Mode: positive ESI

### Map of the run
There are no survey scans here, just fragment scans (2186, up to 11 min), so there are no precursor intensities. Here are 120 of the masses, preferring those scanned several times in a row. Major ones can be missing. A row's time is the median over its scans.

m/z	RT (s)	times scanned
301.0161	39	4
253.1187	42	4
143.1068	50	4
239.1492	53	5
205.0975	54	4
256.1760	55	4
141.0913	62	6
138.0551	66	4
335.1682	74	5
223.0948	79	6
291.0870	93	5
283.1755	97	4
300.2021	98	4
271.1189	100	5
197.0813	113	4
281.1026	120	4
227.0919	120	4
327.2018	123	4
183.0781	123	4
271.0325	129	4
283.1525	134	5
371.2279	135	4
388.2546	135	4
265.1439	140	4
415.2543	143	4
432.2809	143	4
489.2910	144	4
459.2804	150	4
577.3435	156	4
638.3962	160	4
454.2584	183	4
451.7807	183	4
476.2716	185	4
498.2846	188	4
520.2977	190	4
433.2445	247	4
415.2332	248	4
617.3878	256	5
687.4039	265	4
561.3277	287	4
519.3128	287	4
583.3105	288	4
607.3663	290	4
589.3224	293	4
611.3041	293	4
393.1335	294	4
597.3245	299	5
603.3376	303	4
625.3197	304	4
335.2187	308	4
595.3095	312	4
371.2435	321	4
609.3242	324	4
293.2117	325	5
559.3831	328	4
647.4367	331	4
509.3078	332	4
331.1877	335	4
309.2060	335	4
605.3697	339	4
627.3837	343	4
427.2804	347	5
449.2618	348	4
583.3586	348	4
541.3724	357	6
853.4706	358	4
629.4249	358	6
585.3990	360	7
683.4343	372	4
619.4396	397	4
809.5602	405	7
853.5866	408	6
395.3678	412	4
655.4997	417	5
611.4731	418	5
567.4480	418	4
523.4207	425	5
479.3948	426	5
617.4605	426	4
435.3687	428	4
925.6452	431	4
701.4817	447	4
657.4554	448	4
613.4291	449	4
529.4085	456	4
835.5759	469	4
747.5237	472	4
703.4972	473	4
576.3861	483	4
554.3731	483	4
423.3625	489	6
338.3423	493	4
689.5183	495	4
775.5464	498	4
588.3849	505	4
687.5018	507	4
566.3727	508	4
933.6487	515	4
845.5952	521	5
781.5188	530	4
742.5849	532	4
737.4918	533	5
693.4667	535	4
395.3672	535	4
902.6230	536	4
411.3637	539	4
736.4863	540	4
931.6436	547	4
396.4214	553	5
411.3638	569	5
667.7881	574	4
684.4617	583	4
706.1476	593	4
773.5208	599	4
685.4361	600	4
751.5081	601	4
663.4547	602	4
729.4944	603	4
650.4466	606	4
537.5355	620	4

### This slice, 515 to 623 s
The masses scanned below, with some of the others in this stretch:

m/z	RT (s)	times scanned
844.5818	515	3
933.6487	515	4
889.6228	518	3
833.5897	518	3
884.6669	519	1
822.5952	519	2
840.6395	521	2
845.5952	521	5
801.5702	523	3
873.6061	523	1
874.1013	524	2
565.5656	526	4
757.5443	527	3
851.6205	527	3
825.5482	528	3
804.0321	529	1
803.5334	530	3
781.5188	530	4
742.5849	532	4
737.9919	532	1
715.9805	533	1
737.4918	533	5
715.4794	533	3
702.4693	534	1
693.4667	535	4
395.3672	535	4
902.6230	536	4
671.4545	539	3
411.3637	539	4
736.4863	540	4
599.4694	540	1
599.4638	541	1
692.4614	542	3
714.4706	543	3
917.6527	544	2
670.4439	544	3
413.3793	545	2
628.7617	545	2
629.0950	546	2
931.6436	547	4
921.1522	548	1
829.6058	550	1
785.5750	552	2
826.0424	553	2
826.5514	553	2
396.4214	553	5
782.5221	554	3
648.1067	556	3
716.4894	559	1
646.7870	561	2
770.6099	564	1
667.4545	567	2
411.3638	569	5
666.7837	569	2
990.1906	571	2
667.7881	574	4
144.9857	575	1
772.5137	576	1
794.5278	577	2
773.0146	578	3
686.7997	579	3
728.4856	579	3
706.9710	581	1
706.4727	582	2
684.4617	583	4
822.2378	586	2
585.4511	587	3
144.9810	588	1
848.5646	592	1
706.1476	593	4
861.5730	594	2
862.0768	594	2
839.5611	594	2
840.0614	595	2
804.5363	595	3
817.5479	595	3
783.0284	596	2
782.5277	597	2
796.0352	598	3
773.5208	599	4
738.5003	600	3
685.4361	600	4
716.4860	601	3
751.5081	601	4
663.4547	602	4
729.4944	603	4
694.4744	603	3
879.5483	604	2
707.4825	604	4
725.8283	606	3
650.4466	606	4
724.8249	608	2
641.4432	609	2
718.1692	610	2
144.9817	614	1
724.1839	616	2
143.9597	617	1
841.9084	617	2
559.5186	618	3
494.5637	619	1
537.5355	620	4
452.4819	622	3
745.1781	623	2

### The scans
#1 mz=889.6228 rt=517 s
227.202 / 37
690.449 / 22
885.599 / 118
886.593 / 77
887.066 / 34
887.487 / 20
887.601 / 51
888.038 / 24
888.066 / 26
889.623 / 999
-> Tentative composition C46H90NaO14+. This scan alone may not settle the call.

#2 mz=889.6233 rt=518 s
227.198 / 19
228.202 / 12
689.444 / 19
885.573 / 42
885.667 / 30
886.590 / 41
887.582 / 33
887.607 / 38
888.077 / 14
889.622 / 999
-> Tentative composition C46H90NaO14+. This scan alone may not settle the call.

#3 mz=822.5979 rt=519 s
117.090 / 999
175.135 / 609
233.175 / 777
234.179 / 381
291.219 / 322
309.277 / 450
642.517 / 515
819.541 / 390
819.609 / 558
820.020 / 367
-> Tentative composition C47H85NO8P+. This scan alone may not settle the call.

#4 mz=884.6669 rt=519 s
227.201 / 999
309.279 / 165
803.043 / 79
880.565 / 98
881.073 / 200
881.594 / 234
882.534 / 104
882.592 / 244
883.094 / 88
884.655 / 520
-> [M+NH4]+ of C46H90O14; probably CCCCCCCCCCCC(=O)OCCOCCOCCOCCOCCOCCOCCOCCOCCOCCOCCOC(=O)CCCCCCCCCCC or a near isomer. This scan alone may not settle the call. Estimated probability 0.74.
Peak formulas, by exact mass: 309.279 C20H37O2+ | 227.201 C14H27O2+

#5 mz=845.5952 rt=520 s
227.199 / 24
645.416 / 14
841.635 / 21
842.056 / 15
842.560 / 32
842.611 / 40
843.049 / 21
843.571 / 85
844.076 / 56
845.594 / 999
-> Tentative composition C44H86NaO13+. This scan alone may not settle the call.

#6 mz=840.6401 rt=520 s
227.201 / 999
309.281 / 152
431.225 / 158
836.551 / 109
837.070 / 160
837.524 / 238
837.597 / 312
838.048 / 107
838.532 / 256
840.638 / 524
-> Tentative composition C44H90NO13+. This scan alone may not settle the call.

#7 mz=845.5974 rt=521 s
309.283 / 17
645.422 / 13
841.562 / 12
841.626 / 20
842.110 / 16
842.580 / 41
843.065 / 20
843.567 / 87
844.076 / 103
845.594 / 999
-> Tentative composition C44H86NaO13+. This scan alone may not settle the call.

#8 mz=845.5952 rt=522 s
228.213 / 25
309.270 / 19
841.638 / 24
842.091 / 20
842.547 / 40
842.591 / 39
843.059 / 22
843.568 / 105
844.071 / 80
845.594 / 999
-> Tentative composition C44H86NaO13+. This scan alone may not settle the call.

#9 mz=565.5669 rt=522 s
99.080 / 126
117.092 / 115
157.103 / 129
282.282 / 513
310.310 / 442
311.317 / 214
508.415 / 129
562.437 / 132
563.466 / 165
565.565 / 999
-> Composition C36H73N2O2+; not identified further. This scan alone may not settle the call.

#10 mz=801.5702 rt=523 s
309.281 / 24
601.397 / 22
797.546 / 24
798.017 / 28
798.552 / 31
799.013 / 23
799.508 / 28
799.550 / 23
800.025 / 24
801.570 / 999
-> Tentative composition C42H82NaO12+. This scan alone may not settle the call.

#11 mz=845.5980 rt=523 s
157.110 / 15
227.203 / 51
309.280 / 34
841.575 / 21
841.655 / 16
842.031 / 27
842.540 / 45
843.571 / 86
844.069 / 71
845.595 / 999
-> Tentative composition C44H86NaO13+. This scan alone may not settle the call.

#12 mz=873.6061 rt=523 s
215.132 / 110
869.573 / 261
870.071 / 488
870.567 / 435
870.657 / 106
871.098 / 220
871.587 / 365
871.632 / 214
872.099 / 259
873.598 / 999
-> No formula scored well. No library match.

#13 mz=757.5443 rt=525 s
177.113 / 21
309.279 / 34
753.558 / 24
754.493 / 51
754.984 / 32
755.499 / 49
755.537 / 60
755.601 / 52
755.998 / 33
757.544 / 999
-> Tentative composition C40H78NaO11+. This ion alone may not settle the call.

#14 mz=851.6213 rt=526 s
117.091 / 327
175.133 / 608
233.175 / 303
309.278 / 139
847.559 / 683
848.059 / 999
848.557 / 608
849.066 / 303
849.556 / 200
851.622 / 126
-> No formula scored well. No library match.

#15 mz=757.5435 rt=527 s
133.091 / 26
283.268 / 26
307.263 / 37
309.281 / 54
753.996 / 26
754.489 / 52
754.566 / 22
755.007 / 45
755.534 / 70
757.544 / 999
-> Tentative composition C40H78NaO11+. This ion alone may not settle the call.

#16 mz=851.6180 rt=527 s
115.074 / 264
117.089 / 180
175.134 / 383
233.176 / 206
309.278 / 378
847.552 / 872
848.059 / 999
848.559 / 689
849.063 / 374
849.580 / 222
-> No formula scored well. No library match.

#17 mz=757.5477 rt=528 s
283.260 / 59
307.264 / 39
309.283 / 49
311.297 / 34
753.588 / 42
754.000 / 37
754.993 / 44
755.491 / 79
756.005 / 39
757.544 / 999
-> Tentative composition C40H78NaO11+. This ion alone may not settle the call.

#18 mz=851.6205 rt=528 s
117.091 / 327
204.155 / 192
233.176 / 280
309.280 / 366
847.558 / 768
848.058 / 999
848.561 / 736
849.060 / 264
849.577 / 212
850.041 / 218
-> No formula scored well. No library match.

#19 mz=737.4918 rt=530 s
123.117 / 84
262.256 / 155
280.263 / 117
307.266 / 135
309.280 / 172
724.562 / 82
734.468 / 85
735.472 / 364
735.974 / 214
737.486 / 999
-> Fragments with one fitting formula: 123.117 C9H15+. No formula scored well. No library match.

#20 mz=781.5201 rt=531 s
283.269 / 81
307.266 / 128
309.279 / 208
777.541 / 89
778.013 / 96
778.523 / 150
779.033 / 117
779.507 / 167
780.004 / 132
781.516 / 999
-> No formula scored well. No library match.

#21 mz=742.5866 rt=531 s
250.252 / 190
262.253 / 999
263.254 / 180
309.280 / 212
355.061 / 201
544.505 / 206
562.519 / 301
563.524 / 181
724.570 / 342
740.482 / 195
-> Ion C42H80NO9+, likely [M+H]+ of C42H79NO9; structure open. Estimated probability 0.91. Class: Sphingolipids.
Peak formulas, by exact mass: 724.570 C42H78NO8+ (H2O lost) | 562.519 C36H68NO3+ | 309.280 C20H37O2+ | 262.253 C18H32N+

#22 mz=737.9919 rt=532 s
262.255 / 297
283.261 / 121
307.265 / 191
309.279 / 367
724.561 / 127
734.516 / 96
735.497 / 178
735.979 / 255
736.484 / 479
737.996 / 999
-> No formula scored well. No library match.

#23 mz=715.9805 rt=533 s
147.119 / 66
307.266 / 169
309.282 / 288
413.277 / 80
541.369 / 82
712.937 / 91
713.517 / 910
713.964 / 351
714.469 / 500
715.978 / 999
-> No formula scored well. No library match.

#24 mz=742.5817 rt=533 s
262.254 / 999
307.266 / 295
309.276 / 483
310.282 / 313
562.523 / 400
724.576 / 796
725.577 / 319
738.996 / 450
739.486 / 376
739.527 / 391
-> Probably HexCer 36:2;O3, C42H79NO9, as [M+H]+.

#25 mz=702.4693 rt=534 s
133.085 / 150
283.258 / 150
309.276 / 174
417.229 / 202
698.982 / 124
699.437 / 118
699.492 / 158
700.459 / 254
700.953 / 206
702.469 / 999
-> Tentative composition C37H69NO9P+.

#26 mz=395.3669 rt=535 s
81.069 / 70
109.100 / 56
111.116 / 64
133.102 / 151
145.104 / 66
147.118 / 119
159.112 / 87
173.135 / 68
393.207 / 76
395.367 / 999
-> Tentative composition C29H47+.

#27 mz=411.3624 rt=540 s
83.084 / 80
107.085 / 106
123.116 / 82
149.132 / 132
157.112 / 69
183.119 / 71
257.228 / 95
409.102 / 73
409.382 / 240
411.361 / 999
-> Composition C29H47O+; not identified further. This scan alone may not settle the call.

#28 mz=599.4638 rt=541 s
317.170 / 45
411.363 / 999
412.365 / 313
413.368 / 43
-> Tentative composition C38H63O5+. This scan alone may not settle the call. Estimated probability 0.89.
Peak formulas, by exact mass: 411.363 C29H47O+

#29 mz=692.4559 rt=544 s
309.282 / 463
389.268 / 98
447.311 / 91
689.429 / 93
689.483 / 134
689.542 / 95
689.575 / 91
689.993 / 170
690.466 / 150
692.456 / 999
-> No formula scored well. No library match.

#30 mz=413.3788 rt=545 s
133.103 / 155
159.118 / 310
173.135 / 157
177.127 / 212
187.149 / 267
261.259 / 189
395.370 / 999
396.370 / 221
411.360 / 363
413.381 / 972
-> Tentative composition C29H49O+. Estimated probability 0.63.
Peak formulas, by exact mass: 413.381 C29H49O+ precursor | 395.370 C29H47+ (H2O lost) | 261.259 C19H33+ | 187.149 C14H19+ | 159.118 C12H15+
Chance of each structure for C29H48O [M+H]+: Vitamin D5, C=C1CCC(O)CC1=CC=C1CCCC2(C)C1CCC2C(C)CCC(CC)C(C)C 0.14 | CC(C)C(C)CCC(C)C1CCC2C3=CC=C4C(C)C(O)CCC4(C)C3CCC21C 0.04 | other 0.82

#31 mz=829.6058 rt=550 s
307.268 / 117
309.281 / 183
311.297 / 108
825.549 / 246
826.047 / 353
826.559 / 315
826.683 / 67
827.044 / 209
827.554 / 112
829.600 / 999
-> No formula scored well. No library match.

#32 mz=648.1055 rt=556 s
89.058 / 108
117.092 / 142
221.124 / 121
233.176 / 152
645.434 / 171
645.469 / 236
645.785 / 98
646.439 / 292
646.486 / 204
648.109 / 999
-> Fragments with one fitting formula: 117.092 C6H13O2+. No formula scored well. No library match.

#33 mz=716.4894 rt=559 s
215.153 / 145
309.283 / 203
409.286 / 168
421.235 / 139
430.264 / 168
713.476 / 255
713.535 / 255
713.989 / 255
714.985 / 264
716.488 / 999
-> Tentative composition C38H71NO9P+. This scan alone may not settle the call.

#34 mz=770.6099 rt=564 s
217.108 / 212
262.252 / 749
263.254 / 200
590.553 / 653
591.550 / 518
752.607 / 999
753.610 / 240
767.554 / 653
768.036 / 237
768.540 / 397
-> Composition C44H84NO9+; not identified further. This scan alone may not settle the call.

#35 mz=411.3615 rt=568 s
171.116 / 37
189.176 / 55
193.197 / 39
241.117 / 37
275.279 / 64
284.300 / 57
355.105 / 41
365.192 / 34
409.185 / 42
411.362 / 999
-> Tentative composition C29H47O+. This scan alone may not settle the call.

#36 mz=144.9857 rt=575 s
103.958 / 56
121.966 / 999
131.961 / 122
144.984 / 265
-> Tentative composition C5H2N2NaS+. Much of the strong signal is not assigned to this ion.

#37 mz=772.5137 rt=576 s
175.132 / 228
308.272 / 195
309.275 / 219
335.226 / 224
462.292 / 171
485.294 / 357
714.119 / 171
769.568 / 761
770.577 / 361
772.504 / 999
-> No formula scored well. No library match.

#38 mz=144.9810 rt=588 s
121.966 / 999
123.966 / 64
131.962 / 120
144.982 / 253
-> Reads as inorganic or metal-containing ion. Estimated probability 0.80.

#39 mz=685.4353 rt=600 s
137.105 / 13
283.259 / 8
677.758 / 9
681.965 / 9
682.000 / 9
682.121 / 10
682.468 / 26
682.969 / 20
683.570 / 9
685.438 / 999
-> Composition C42H63NaO4P+; not identified further. This ion alone may not settle the call.

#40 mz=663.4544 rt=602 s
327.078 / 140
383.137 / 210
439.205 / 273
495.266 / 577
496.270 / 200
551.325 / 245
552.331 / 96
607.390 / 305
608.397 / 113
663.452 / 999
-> Putatively Tris(2,4-di-tert-butylphenyl)phosphate (C42H63O4P, [M+H]+): O(c1ccc(C(C)(C)C)cc1C(C)(C)C)P(=O)(Oc1ccc(C(C)(C)C)cc1C(C)(C)C)Oc1ccc(C(C)(C)C)cc1C(C)(C)C. (Organic phosphoric acids and derivatives).
Peak formulas, by exact mass: 663.452 C42H64O4P+ precursor | 608.397 C38H57O4P+• | 607.390 C38H56O4P+ (C4H8 lost) | 495.266 C30H40O4P+ | 439.205 C26H32O4P+ | 327.078 C18H16O4P+

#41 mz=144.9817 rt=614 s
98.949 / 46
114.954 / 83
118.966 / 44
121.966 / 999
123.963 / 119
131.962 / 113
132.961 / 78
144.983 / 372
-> Reads as inorganic or metal-containing ion. Estimated probability 0.80.

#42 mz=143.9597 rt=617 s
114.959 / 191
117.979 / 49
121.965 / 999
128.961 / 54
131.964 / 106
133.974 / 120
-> Reads as inorganic or metal-containing ion. Estimated probability 0.80.

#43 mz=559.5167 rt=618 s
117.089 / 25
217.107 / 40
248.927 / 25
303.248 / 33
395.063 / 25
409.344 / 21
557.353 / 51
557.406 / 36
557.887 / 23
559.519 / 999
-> Tentative composition C34H68N2NaO2+. This ion alone may not settle the call.

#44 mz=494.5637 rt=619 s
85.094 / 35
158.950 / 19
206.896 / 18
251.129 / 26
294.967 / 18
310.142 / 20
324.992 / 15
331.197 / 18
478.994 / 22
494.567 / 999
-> Tentative composition C34H72N+. This scan alone may not settle the call.

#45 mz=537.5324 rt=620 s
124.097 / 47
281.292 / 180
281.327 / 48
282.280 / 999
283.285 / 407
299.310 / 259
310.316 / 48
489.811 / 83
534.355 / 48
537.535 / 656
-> Tentatively N-[2-(hexadecanoylamino)ethyl]hexadecanamide, CCCCCCCCCCCCCCCC(=O)NCCNC(=O)CCCCCCCCCCCCCCC or a related isomer (C34H68N2O2, [M+H]+). This scan alone may not settle the call. Estimated probability 0.56.
Peak formulas, by exact mass: 537.535 C34H69N2O2+ precursor | 282.280 C18H36NO+

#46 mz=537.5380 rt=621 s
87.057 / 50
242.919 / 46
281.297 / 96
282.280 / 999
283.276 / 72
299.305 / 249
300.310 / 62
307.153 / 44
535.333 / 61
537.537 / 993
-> Ion C34H69N2O2+, likely [M+H]+ of C34H68N2O2; structure open. This scan alone may not settle the call. Estimated probability 0.84.
Peak formulas, by exact mass: 537.537 C34H69N2O2+ precursor | 299.305 C18H39N2O+ | 283.276 C17H35N2O+ | 282.280 C18H36NO+ | 281.297 C18H37N2+
Chance of each structure for C34H68N2O2 [M+H]+: N-[2-(hexadecanoylamino)ethyl]hexadecanamide, CCCCCCCCCCCCCCCC(=O)NCCNC(=O)CCCCCCCCCCCCCCC 0.31 | 2-hexyl-N-[2-(2-hexyldecanoylamino)ethyl]decanamide, CCCCCCCCC(CCCCCC)C(=O)NCCNC(=O)C(CCCCCC)CCCCCCCC 0.04 | other 0.65

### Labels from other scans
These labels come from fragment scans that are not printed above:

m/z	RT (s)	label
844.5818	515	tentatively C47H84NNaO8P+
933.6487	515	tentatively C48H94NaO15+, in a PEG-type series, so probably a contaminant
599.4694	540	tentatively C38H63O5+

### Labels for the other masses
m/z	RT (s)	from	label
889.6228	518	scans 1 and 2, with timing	probably [M+Na]+ of the molecule that gives 884.6669 (C46H90O14), usually a lab contaminant
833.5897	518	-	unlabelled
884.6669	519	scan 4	likely CCCCCCCCCCCC(=O)OCCOCCOCCOCCOCCOCCOCCOCCOCCOCCOCCOC(=O)CCCCCCCCCCC or an isomer, C46H90O14 [M+NH4]+, usually a lab contaminant
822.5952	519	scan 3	tentatively C47H85NO8P+
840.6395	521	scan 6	tentatively C44H90NO13+
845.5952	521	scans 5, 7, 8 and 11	tentatively C44H86NaO13+, in a PEG-type series, so probably a contaminant
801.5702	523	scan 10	tentatively C42H82NaO12+, in a PEG-type series, so probably a contaminant
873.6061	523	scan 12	unlabelled
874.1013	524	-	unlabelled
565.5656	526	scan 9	probably C36H73N2O2+
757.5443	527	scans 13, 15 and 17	tentatively C40H78NaO11+, in a PEG-type series, so probably a contaminant
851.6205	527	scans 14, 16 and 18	unlabelled
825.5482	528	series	probably an ethoxylated polymer, in a series with steps of C2H4O
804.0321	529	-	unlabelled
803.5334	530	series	probably an ethoxylated polymer, in a series with steps of C2H4O
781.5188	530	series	probably an ethoxylated polymer, in a series with steps of C2H4O
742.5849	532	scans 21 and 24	likely HexCer 36:2;O3, C42H79NO9 [M+H]+
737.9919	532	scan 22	unlabelled
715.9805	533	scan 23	unlabelled
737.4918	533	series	probably an ethoxylated polymer, in a series with steps of C2H4O
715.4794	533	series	probably an ethoxylated polymer, in a series with steps of C2H4O
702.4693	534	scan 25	tentatively C37H69NO9P+
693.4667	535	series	probably an ethoxylated polymer, in a series with steps of C2H4O
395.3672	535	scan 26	tentatively C29H47+
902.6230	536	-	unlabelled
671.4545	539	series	probably an ethoxylated polymer, in a series with steps of C2H4O
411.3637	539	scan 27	probably C29H47O+
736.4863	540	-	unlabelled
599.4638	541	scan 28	tentatively C38H63O5+
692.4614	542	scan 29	unlabelled
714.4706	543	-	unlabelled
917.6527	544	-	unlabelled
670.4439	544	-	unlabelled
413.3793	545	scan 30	tentatively C29H49O+
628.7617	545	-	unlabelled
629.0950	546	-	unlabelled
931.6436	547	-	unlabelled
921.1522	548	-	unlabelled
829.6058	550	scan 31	unlabelled
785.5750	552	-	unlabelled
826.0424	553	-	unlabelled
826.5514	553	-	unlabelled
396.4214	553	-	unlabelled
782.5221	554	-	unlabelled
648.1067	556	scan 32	unlabelled
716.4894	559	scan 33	tentatively C38H71NO9P+
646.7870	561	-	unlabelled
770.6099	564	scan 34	probably C44H84NO9+
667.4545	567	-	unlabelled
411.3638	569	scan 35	tentatively C29H47O+
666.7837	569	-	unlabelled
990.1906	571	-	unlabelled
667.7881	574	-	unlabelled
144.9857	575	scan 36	tentatively C5H2N2NaS+ (the spectrum may be mixed)
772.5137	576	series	probably an ethoxylated polymer, in a series with steps of C2H4O
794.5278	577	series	probably an ethoxylated polymer, in a series with steps of C2H4O
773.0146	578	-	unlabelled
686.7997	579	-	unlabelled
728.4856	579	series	probably an ethoxylated polymer, in a series with steps of C2H4O
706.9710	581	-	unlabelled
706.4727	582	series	probably an ethoxylated polymer, in a series with steps of C2H4O
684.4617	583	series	probably an ethoxylated polymer, in a series with steps of C2H4O
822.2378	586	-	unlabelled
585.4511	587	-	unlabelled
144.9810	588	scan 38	probably an inorganic or metal-containing ion
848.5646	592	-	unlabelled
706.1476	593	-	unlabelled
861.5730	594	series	probably an ethoxylated polymer, in a series with steps of C2H4O
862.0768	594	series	probably an ethoxylated polymer, in a series with steps of C2H4O
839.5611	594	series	probably an ethoxylated polymer, in a series with steps of C2H4O
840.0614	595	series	probably an ethoxylated polymer, in a series with steps of C2H4O
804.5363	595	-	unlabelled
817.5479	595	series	probably an ethoxylated polymer, in a series with steps of C2H4O
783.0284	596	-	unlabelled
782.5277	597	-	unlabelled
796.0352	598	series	probably an ethoxylated polymer, in a series with steps of C2H4O
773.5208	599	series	probably an ethoxylated polymer, in a series with steps of C2H4O
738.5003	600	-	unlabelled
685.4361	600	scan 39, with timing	probably [M+Na]+ of the molecule that gives 663.4547 (putatively Tris(2,4-di-tert-butylphenyl)phosphate), usually a lab contaminant
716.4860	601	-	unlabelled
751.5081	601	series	probably an ethoxylated polymer, in a series with steps of C2H4O
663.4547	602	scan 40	putatively Tris(2,4-di-tert-butylphenyl)phosphate, C42H63O4P [M+H]+, usually a lab contaminant
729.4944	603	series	probably an ethoxylated polymer, in a series with steps of C2H4O
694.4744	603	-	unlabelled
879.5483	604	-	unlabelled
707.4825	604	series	probably an ethoxylated polymer, in a series with steps of C2H4O
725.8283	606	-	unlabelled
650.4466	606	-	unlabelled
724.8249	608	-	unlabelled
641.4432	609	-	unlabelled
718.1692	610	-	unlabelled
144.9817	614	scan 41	probably an inorganic or metal-containing ion
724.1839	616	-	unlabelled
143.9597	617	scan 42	probably an inorganic or metal-containing ion
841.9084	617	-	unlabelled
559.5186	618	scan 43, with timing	probably [M+Na]+ of the molecule that gives 537.5355 (tentatively N-[2-(hexadecanoylamino)ethyl]hexadecanamide or an isomer), usually a lab contaminant
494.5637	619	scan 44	tentatively C34H72N+
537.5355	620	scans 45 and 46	tentatively N-[2-(hexadecanoylamino)ethyl]hexadecanamide or an isomer, C34H68N2O2 [M+H]+, usually a lab contaminant
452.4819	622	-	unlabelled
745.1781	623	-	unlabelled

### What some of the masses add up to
- At 519 s, 2 masses probably come from one molecule, likely CCCCCCCCCCCC(=O)OCCOCCOCCOCCOCCOCCOCCOCCOCCOCCOCCOC(=O)CCCCCCCCCCC or an isomer (C46H90O14), usually a lab contaminant: 884.6669 [M+NH4]+ and 889.6228 [M+Na]+.
- At 602 s, 2 masses probably come from one molecule, putatively Tris(2,4-di-tert-butylphenyl)phosphate (C42H63O4P), usually a lab contaminant: 663.4547 [M+H]+ and 685.4361 [M+Na]+.
- At 620 s, 2 masses probably come from one molecule, tentatively N-[2-(hexadecanoylamino)ethyl]hexadecanamide or an isomer (C34H68N2O2), usually a lab contaminant: 537.5355 [M+H]+ and 559.5186 [M+Na]+.